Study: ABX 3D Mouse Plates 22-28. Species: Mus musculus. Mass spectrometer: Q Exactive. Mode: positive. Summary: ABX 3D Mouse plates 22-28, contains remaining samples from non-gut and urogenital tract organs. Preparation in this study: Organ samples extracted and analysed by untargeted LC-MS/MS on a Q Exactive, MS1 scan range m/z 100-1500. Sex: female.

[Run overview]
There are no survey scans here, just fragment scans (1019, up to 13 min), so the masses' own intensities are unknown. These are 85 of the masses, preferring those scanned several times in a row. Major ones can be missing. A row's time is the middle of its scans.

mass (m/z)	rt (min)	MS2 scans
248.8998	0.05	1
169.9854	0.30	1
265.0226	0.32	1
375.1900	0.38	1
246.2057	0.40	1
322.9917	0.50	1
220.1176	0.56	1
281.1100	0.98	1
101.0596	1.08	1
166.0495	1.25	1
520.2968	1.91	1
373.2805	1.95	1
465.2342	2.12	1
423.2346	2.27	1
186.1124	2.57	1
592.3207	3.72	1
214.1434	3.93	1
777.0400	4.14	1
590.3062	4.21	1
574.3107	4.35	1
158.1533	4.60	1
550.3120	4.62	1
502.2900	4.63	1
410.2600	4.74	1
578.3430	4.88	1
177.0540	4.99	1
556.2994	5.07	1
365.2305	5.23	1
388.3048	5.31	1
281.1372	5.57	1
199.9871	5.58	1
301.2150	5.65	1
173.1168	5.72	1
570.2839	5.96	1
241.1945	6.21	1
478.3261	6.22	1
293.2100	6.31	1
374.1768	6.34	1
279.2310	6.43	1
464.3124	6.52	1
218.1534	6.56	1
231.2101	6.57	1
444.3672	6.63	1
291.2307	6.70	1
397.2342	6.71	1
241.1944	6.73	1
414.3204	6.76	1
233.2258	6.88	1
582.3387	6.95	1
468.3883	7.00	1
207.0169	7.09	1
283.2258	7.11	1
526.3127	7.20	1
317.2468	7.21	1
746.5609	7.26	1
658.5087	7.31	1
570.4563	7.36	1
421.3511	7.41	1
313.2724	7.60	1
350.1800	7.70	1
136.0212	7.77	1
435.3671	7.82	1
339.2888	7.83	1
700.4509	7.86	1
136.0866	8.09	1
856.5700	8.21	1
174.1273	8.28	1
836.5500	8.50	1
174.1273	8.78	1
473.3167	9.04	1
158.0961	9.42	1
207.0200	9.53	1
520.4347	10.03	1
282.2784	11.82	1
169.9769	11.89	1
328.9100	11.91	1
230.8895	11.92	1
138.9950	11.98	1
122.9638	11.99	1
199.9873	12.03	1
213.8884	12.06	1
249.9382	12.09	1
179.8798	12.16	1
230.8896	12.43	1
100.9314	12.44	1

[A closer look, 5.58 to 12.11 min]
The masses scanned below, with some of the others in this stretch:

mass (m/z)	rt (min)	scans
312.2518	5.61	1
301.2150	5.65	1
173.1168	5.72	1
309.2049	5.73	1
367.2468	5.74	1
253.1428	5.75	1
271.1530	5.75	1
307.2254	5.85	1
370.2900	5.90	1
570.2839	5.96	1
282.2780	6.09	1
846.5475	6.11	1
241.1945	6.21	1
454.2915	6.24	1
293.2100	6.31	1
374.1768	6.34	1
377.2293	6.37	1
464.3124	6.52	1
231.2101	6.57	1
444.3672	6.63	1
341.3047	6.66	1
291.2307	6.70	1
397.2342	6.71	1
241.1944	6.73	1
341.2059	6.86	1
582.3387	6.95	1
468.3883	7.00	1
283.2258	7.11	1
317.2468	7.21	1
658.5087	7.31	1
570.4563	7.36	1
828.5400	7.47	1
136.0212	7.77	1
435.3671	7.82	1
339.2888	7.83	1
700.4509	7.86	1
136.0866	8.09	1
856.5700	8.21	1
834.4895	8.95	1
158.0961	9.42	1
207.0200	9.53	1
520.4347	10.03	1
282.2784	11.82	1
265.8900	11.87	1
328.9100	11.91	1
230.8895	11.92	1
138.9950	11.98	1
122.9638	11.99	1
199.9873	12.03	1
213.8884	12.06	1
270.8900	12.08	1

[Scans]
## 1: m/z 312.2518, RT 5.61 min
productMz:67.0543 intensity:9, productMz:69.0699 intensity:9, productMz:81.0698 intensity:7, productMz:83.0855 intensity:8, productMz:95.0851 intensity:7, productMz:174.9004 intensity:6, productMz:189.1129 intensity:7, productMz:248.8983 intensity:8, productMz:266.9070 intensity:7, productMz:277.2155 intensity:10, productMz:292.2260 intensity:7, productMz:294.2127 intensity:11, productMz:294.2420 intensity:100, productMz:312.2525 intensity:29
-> Likely formula C18H33NO3 ([M+H]+, ion C18H34NO3+). Estimated probability 0.75.

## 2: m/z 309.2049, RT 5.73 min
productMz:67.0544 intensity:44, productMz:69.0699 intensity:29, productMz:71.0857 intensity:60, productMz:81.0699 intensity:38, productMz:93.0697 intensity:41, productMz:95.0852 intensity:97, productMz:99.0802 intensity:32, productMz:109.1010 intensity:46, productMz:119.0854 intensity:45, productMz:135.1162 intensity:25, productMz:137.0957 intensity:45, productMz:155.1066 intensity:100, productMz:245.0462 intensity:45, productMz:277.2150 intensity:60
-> Composition C18H29O4+; not identified further. Estimated probability 0.98.

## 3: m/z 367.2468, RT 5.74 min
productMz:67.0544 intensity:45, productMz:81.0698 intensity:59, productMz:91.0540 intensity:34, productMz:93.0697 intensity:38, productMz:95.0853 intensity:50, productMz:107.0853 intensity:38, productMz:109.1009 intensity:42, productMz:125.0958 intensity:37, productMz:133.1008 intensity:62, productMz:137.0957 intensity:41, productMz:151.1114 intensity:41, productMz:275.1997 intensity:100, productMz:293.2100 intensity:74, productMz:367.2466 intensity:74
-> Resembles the [M+H-H2O]+ spectrum of FA 18:2;O3 (m/z 311.2217); the precursor differs by +C3H4O. That gives C21H35O5+. The formula is firmer than the structure.

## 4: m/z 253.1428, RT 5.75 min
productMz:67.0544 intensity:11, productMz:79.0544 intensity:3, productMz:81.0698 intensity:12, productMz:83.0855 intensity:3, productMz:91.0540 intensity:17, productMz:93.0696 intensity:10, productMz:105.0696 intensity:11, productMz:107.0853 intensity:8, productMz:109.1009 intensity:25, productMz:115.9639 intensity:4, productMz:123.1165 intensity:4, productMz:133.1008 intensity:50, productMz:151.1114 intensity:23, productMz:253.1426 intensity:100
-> Composition C14H21O4+; not identified further. Estimated probability 0.99.

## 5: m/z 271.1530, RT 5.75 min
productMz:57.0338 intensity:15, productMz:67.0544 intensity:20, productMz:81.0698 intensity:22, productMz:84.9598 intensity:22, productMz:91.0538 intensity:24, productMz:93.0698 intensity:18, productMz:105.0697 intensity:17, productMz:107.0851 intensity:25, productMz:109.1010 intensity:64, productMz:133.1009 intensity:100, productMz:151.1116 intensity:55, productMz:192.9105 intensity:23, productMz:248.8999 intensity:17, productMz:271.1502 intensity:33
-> Composition C14H23O5+; not identified further. Estimated probability 0.98.

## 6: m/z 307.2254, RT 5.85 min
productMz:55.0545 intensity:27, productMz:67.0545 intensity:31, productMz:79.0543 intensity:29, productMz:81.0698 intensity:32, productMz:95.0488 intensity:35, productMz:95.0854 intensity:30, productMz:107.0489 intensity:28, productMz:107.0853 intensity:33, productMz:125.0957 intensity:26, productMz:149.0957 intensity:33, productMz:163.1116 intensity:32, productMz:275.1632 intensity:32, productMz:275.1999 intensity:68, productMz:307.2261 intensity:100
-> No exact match. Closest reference: FA 18:3;O2 ([M+H-H2O]+ 293.2111), shifted by +14.0157 (+CH2). That gives C19H31O3+. Suggests one more CH2 (methylated form or homolog). The scaffold is a hypothesis.

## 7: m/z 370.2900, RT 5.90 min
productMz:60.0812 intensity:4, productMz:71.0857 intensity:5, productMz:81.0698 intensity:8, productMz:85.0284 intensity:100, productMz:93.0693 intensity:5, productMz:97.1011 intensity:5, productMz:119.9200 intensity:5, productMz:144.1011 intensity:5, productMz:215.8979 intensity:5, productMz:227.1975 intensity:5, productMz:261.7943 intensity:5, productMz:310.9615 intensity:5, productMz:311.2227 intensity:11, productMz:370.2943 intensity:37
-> Low-mass fragments fit 85.0284 C4H5O2+, 81.0698 C6H9+, 71.0857 C5H11+. Possible markers: 85.0284 (the acylcarnitine marker). No confident formula. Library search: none.

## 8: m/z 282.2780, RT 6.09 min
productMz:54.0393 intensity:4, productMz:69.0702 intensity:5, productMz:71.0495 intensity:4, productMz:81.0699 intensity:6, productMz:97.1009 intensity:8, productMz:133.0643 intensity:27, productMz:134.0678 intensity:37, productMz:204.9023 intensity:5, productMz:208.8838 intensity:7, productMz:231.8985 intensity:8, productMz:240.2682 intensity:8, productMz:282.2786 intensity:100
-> Losses from the precursor: C2H2O to 240.2682. Likely formula C18H35NO ([M+H]+, ion C18H36NO+).

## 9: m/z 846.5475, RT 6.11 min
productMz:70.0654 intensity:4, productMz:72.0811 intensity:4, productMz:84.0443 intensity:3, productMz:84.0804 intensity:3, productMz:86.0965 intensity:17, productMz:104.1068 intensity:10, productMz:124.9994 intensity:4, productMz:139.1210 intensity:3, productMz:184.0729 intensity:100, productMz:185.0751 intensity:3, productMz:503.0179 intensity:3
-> Tentative composition C44H81NO12P+. Estimated probability 0.51.

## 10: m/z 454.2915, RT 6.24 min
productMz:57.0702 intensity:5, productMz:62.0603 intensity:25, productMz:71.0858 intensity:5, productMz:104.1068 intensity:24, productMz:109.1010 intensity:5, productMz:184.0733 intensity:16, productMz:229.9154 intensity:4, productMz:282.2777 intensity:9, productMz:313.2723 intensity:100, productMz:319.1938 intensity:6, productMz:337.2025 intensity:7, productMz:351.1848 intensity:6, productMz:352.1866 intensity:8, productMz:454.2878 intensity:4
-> Losses from the precursor: C2H8NO4P to 313.2723. Composition C21H45NO7P+; not identified further. A better scan would help confirm this. Estimated probability 0.98.

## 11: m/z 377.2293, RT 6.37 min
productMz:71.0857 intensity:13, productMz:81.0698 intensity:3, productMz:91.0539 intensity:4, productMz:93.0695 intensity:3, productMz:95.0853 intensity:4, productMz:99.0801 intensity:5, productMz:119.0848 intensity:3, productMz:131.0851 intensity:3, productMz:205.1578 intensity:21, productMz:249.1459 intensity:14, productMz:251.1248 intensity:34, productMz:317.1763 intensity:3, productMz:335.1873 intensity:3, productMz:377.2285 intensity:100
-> Low-mass fragments fit 99.0801 C6H11O+, 95.0853 C7H11+, 93.0695 C7H9+, 91.0539 C7H7+, 71.0857 C5H11+. Tentative formulas, best first: C20H34NaO5+ 0.12. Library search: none.

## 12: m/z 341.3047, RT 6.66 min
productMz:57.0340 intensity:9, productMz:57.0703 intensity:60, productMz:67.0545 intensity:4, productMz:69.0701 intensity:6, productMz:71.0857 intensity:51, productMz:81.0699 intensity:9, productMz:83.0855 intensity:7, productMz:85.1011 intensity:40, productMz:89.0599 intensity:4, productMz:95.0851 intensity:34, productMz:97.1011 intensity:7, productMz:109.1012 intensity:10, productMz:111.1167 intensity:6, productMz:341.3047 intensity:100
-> Likely the lipid MG 18:0 (C21H42O4, [M+H-H2O]+). Estimated probability 0.81.

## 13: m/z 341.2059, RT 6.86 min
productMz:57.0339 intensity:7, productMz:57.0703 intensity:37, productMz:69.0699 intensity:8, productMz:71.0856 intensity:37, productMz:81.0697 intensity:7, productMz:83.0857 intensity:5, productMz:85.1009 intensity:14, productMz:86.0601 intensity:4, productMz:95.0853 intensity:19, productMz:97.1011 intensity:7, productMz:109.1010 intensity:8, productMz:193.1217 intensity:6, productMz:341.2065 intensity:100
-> Tentative composition C17H29N2O5+. The call may need more than this one scan. Estimated probability 0.61.
Possible structures for C17H28N2O5 [M+H]+ (probability): Perindoprilat, CCCC(NC(C)C(=O)N1C(C(=O)O)CC2CCCCC21)C(=O)O: 53% | none of these: 47%

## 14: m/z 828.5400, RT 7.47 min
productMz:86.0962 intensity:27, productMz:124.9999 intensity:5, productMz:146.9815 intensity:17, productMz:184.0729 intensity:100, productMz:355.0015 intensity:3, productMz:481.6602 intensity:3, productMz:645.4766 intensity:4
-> Likely the lipid PC 36:5;O3 (C44H78NO11P, [M+H]+). A better scan would help confirm this. Estimated probability 0.70.

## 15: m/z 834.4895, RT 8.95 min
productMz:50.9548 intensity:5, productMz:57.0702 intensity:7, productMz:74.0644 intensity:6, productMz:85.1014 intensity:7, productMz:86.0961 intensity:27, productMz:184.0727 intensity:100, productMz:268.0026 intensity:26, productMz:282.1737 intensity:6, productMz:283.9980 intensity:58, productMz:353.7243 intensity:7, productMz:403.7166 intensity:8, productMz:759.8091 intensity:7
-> Tentative composition C43H74NNaO11P+. Another ion of the same compound would help confirm this. Estimated probability 0.50.

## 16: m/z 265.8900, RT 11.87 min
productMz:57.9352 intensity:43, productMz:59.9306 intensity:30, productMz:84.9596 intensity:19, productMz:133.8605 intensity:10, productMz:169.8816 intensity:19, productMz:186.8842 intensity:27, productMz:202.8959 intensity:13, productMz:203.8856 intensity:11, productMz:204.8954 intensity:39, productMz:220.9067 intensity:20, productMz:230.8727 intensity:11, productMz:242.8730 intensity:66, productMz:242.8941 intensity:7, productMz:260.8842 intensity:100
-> Reads as inorganic or metal-containing ion. Estimated probability 0.80.

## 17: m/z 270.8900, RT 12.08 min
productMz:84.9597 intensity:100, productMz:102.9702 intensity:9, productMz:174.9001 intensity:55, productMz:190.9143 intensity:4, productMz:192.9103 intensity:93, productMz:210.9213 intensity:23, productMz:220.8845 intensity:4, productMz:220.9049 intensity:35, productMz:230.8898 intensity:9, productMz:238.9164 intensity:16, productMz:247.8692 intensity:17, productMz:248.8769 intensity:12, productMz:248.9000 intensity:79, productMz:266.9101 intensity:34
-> Reads as inorganic or metal-containing ion. Estimated probability 0.80.

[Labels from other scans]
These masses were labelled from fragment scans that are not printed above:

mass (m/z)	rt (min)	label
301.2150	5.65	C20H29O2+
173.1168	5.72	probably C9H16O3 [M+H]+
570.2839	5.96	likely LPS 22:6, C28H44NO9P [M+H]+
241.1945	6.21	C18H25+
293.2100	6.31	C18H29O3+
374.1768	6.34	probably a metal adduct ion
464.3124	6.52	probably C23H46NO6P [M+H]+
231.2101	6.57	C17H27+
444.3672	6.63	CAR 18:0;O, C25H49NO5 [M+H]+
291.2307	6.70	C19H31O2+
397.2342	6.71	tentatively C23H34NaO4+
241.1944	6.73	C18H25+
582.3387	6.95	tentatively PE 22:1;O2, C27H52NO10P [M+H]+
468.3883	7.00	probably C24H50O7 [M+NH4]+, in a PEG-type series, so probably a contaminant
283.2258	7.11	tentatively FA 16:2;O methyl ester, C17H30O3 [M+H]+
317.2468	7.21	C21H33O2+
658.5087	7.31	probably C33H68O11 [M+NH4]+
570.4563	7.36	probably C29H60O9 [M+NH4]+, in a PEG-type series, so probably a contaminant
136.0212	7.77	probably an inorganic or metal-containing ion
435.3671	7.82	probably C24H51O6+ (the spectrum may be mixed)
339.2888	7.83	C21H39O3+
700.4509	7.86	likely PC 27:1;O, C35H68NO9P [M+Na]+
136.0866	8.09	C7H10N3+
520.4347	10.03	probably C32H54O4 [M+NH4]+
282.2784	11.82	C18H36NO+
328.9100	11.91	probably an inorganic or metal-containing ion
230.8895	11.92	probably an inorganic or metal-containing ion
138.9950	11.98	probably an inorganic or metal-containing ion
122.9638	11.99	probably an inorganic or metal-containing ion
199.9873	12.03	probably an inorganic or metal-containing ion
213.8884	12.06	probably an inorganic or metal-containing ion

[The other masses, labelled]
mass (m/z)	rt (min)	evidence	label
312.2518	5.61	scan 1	probably C18H33NO3 [M+H]+
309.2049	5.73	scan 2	C18H29O4+
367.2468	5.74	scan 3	C21H35O5+
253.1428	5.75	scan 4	C14H21O4+
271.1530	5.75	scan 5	C14H23O5+
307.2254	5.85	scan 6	C19H31O3+
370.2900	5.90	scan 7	no label
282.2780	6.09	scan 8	probably C18H35NO [M+H]+
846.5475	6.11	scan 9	tentatively C44H81NO12P+
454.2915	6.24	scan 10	probably C21H45NO7P+
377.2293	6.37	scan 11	no label
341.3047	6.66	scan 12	likely MG 18:0, C21H42O4 [M+H-H2O]+
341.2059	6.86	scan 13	tentatively C17H29N2O5+
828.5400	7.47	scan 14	likely PC 36:5;O3, C44H78NO11P [M+H]+
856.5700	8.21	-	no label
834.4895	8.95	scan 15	tentatively C43H74NNaO11P+
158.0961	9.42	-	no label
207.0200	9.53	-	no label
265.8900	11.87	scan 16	probably an inorganic or metal-containing ion
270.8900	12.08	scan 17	probably an inorganic or metal-containing ion